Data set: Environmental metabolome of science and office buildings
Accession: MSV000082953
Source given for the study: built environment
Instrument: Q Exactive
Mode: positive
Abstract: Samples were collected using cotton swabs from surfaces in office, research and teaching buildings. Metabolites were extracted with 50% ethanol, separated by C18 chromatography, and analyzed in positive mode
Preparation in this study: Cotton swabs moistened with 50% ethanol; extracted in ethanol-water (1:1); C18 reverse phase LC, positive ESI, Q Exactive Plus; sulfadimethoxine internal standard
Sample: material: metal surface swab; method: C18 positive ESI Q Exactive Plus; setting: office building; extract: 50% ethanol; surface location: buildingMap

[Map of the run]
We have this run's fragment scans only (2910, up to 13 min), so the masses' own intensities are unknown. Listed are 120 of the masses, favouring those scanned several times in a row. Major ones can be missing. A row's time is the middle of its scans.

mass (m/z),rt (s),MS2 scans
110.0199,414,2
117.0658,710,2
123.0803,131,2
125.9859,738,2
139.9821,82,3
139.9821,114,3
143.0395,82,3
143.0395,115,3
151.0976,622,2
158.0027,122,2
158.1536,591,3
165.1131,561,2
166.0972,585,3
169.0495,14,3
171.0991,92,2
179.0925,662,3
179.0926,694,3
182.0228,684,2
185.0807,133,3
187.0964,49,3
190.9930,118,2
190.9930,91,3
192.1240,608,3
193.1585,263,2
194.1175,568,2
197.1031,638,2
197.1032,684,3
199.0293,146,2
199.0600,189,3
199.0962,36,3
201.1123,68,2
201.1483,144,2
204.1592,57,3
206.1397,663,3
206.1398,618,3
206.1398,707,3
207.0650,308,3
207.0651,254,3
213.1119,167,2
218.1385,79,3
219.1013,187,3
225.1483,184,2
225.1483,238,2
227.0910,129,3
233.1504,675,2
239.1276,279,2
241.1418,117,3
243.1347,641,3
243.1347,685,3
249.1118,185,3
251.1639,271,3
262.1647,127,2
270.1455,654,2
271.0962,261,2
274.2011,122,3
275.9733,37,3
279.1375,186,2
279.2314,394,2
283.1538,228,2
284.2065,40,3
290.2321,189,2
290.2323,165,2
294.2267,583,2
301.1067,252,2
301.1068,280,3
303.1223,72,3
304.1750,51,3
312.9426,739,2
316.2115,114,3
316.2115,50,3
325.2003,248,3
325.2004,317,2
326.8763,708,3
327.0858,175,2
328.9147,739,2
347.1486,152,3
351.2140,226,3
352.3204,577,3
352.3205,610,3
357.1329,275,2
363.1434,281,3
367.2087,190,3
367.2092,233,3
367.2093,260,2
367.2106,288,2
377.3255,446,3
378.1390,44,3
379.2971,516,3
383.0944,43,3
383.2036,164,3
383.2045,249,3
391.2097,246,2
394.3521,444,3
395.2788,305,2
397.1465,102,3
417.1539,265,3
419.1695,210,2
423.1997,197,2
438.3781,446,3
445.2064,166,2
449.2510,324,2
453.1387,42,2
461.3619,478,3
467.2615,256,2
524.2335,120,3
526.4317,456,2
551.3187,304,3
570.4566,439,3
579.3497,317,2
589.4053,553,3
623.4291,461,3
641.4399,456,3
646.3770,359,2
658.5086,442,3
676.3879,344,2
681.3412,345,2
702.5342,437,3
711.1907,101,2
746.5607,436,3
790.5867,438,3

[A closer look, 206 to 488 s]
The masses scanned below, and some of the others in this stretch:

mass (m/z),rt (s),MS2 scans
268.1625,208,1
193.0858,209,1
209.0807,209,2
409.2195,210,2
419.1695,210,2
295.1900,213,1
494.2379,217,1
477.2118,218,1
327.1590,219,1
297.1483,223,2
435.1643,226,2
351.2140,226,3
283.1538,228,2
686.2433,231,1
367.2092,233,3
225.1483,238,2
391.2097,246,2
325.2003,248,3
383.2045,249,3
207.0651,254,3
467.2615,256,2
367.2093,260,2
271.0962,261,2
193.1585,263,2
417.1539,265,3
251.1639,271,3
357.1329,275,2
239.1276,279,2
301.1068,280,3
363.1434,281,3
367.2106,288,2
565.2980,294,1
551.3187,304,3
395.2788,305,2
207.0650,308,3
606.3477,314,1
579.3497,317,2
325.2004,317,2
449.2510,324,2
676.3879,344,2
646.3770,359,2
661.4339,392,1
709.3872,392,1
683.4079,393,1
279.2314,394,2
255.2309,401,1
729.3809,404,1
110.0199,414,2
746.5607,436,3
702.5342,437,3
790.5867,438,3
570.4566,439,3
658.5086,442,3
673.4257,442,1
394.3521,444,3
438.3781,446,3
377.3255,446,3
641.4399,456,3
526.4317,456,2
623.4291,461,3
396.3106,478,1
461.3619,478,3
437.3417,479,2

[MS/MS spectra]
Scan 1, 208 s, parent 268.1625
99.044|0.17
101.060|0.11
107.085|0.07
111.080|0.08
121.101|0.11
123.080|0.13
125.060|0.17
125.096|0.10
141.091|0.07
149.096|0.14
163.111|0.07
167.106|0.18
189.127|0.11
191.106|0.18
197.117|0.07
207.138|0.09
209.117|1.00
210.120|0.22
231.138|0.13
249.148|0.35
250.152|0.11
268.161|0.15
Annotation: Tentative composition C15H23O4+. The selected precursor is its M+1 isotope peak.

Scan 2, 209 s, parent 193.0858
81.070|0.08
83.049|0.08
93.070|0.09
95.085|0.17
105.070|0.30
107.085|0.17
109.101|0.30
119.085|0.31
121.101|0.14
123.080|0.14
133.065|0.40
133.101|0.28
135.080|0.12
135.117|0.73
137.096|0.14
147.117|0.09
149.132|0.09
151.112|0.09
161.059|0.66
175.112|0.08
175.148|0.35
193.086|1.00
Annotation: Neutral losses: CH4O to 161.059, C2H4O2 to 133.065, C2H2O3 to 119.085, C3H2O3 to 107.085. Composition C11H13O3+; not identified further.

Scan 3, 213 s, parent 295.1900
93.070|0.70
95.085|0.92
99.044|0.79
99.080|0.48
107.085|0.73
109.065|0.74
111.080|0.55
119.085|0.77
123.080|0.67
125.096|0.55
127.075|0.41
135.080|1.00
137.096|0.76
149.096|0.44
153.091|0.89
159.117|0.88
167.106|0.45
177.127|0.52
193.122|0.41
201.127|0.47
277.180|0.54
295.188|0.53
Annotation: Fragment formulas: 135.080 C9H11O+, 95.085 C7H11+. Likely formula C17H26O4 ([M+H]+, ion C17H27O4+).

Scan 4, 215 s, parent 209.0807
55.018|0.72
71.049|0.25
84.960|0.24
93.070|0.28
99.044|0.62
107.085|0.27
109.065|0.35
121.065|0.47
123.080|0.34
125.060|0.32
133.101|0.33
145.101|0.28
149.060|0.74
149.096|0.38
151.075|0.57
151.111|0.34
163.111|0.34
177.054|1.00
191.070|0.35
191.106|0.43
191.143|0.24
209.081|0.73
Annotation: Composition C11H13O4+; not identified further.

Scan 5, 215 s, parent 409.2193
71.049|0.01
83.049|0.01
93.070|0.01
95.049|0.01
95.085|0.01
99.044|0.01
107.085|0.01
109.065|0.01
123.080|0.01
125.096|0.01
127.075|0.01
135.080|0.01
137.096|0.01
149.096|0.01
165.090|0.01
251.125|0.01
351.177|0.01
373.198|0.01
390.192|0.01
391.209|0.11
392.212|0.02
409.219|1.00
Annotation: Likely formula C20H34O7 ([M+Na]+, ion C20H34NaO7+).
Chance of each structure for C20H34O7 [M+Na]+: Rhodojaponin VI, CC1(O)CC23CC(O)C4(O)C(C(O)C(O)C4(C)C)C(C)(O)C2CCC1C3O, p=0.07; Kalmitoxin I, CC1(O)CC23C(O)C1CCC2C(C)(O)C1CC(O)C(C)(C)C1(O)C(O)C3O, p=0.06; other, p=0.87

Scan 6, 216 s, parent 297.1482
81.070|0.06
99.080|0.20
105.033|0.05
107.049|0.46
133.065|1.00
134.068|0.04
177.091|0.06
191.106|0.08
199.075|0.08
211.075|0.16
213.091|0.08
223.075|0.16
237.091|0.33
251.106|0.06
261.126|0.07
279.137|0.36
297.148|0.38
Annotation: Composition C19H21O3+; not identified further.

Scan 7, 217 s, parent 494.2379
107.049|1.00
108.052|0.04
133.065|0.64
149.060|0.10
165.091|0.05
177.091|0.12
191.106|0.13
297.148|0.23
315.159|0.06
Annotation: C25H32O9, seen as [M+NH4]+. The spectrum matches 1,7-bis(4-hydroxyphenyl)-5-[(2R,3R,4S,5S,6R)-3,4,5-trihydroxy-6-(hydroxymethyl)oxan-2-yl]oxyheptan-3-one, O=C(CCc1ccc(O)cc1)CC(CCc1ccc(O)cc1)OC1OC(CO)C(O)C(O)C1O (MSI level 2). A positional isomer or stereoisomer could give the same spectrum.

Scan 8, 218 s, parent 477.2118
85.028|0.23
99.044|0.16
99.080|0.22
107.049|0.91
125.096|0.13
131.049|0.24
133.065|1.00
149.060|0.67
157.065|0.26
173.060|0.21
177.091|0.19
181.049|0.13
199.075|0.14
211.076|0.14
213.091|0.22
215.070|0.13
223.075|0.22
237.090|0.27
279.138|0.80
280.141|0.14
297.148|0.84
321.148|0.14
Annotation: Peaks explained: 297.148 C19H21O3+, 279.138 C19H19O2+, 237.090 C16H13O2+, 149.060 C9H9O2+, 133.065 C9H9O+, 107.049 C7H7O+. Likely formula C25H32O9 ([M+H]+, ion C25H33O9+).

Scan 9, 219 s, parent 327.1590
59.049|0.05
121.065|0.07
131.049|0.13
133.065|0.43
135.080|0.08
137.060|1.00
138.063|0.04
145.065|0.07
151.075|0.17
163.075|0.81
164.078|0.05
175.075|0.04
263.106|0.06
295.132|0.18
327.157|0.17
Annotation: Assigned ions: 295.132 C19H19O3+, 163.075 C10H11O2+, 151.075 C9H11O2+, 137.060 C8H9O2+, 133.065 C9H9O+, 131.049 C9H7O+. Composition C20H23O4+; not identified further.

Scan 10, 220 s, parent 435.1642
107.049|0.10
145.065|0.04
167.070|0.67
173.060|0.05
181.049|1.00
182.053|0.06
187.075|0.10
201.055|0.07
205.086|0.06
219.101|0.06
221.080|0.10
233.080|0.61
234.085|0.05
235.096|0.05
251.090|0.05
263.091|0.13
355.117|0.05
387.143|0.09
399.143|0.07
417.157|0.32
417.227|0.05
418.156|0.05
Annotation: Likely formula C22H26O9 ([M+H]+, ion C22H27O9+).
Chance of each structure for C22H26O9 [M+H]+: Ciwujiatone, COc1cc(C(=O)C2COC(c3cc(OC)c(O)c(OC)c3)C2CO)cc(OC)c1O, p=0.45; COc1cc(C2OCC3C2COC3(O)c2cc(OC)c(O)c(OC)c2)cc(OC)c1O (in silico), p=0.03; other, p=0.52

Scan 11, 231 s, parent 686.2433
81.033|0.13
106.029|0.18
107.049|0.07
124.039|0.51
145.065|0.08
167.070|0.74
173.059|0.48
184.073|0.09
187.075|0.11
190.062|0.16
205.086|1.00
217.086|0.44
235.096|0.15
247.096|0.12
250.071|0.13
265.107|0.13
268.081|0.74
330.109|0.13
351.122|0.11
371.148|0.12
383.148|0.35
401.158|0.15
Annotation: Fragments with one fitting formula: 124.039 C6H6NO2+, 107.049 C7H7O+, 81.033 C5H5O+. Tentative formulas, best first: C34H40NO14+, score 0.54. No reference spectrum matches.

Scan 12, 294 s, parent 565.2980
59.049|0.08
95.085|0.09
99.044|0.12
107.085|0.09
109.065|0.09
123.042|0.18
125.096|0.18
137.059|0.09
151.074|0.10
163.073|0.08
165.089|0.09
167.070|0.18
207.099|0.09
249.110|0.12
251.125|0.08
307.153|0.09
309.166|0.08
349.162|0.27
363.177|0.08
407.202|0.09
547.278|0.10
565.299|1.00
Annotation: Fragments with one fitting formula: 109.065 C7H9O+, 107.085 C8H11+, 99.044 C5H7O2+, 95.085 C7H11+, 59.049 C3H7O+. Tentative formulas, best first: C28H46NaO10+, score 0.34. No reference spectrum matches.

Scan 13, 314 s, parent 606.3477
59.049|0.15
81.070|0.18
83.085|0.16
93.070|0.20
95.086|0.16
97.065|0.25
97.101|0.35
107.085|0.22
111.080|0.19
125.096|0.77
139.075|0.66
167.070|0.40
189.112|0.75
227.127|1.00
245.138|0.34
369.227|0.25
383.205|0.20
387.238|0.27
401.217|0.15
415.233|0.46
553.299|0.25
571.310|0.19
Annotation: Neutral losses: H2O + NH3 to 571.310. Tentative composition C29H52NO12+.

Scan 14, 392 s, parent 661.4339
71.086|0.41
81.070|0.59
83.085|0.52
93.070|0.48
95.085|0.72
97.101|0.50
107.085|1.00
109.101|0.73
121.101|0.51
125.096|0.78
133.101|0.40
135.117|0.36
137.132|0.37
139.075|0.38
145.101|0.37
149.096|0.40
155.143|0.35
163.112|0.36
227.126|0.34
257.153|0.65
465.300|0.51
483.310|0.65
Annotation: Fragments with one fitting formula: 109.101 C8H13+, 107.085 C8H11+, 95.085 C7H11+, 83.085 C6H11+, 81.070 C6H9+. No formula scored well. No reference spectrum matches.

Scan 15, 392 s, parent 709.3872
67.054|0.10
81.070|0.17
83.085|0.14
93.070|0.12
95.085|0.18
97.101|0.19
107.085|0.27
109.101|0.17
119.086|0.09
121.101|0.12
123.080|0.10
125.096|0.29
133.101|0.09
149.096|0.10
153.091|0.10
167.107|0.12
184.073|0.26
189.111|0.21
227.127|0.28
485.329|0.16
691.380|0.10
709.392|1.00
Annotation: Fragments with one fitting formula: 109.101 C8H13+, 107.085 C8H11+, 97.101 C7H13+, 95.085 C7H11+, 81.070 C6H9+. Tentative formulas, best first: C36H57N2O12+, score 0.13. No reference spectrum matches.

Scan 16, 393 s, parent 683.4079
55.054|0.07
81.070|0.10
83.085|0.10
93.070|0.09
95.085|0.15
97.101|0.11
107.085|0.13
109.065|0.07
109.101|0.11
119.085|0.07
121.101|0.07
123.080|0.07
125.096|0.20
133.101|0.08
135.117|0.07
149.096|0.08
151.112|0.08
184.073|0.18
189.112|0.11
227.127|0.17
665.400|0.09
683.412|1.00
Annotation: Fragments with one fitting formula: 109.101 C8H13+, 107.085 C8H11+, 97.101 C7H13+, 95.085 C7H11+, 81.070 C6H9+. Tentative formulas, best first: C47H55O4+, score 0.67. If right, neutral C47H54O4, [M+H]+. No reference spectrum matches.

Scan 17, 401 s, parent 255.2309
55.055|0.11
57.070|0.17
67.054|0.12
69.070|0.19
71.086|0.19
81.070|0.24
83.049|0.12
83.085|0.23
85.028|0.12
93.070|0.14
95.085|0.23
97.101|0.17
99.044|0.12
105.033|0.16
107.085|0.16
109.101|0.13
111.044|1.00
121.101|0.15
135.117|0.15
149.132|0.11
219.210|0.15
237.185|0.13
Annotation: Neutral losses: 2 H2O to 219.210. Composition C16H31O2+; not identified further. Likely class: Fatty Acyls.

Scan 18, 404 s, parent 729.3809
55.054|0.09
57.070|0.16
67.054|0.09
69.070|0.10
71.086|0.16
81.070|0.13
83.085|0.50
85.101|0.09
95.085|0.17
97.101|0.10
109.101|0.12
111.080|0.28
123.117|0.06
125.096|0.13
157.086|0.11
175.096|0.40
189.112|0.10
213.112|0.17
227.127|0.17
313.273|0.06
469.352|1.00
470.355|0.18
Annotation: Fragments with one fitting formula: 111.080 C7H11O+, 95.085 C7H11+, 83.085 C6H11+, 71.086 C5H11+, 57.070 C4H9+. Tentative formulas, best first: C38H58NaO12+, score 0.18; C40H57O12+, score 0.15. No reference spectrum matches.

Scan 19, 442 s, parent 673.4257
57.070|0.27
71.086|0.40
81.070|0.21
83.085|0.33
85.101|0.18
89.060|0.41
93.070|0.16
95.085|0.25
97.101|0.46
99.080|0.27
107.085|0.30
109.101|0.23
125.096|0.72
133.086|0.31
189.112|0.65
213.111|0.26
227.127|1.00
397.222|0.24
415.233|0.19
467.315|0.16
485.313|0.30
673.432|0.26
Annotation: Fragments with one fitting formula: 133.086 C6H13O3+, 97.101 C7H13+, 89.060 C4H9O2+, 83.085 C6H11+, 71.086 C5H11+. Often a marker: 133.086 (polyethylene glycol unit), 89.060 (polyethylene glycol unit); isomers are possible. No formula scored well. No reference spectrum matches.

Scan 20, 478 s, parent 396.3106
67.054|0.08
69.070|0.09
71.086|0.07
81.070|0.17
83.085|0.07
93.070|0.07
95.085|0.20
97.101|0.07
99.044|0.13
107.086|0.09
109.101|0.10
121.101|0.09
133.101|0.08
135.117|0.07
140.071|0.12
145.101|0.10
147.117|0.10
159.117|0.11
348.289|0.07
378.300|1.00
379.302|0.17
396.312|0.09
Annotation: Composition C23H42NO4+; not identified further.

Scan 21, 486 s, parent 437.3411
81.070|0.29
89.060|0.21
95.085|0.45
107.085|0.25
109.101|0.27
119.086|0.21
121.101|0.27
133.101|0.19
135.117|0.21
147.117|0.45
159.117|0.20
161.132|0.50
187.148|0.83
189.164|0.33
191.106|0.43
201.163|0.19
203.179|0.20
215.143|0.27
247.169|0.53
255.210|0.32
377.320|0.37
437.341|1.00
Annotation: Composition C30H45O2+; not identified further.

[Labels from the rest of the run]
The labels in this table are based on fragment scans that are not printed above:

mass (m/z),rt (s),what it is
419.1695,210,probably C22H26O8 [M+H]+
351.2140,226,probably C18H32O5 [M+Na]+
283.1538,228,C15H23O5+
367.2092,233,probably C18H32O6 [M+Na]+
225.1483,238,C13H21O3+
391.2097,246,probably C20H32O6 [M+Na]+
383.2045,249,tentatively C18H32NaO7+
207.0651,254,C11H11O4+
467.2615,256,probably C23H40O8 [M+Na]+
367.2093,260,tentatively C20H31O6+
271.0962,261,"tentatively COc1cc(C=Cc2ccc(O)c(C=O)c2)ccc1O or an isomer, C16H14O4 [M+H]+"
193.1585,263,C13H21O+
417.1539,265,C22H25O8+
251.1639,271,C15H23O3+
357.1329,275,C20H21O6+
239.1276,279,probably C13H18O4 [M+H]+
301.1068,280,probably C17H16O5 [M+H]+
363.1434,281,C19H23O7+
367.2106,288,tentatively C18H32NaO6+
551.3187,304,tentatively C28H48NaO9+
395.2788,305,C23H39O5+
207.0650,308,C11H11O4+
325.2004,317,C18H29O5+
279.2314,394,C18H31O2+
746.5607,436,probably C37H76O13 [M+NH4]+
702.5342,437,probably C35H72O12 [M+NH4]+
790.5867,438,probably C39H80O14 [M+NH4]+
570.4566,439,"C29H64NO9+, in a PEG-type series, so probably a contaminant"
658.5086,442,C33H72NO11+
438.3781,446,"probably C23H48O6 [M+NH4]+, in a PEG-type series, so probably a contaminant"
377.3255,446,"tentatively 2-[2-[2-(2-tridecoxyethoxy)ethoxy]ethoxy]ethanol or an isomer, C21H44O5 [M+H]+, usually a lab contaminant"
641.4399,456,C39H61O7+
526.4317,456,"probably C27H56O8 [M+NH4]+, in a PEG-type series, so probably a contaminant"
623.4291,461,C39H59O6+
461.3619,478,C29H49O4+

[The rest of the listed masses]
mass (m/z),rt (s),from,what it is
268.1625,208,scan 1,perhaps an isotope peak of C15H23O4+
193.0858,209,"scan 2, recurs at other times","C11H13O3+ (perhaps background, or a peak's tail)"
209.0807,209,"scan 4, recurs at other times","C11H13O4+ (perhaps background, or a peak's tail)"
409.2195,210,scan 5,probably C20H34O7 [M+Na]+
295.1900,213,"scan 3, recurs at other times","probably C17H26O4 [M+H]+ (perhaps background, or a peak's tail)"
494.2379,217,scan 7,"putatively 1,7-bis(4-hydroxyphenyl)-5-[(2R,3R,4S,5S,6R)-3,4,5-trihydroxy-6-(hydroxymethyl)oxan-2-yl]oxyheptan-3-one or an isomer, C25H32O9 [M+NH4]+"
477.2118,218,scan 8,probably C25H32O9 [M+H]+
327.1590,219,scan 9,C20H23O4+
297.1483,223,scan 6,C19H21O3+
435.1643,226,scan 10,probably C22H26O9 [M+H]+
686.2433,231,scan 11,unknown
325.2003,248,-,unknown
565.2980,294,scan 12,unknown
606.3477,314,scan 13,tentatively C29H52NO12+
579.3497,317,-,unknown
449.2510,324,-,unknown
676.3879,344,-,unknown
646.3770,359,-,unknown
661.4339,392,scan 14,unknown
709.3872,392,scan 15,unknown
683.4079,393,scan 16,unknown
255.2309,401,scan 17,C16H31O2+
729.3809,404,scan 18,unknown
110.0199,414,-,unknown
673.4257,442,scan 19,unknown
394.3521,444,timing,"probably [M+NH4]+ of the molecule that gives 377.3255 (C21H44O5), usually a lab contaminant"
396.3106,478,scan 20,C23H42NO4+
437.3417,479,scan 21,C30H45O2+

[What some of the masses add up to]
- At 446 s, 2 masses probably come from one molecule, tentatively 2-[2-[2-(2-tridecoxyethoxy)ethoxy]ethoxy]ethanol or an isomer (C21H44O5), usually a lab contaminant: 377.3255 [M+H]+ and 394.3521 [M+NH4]+.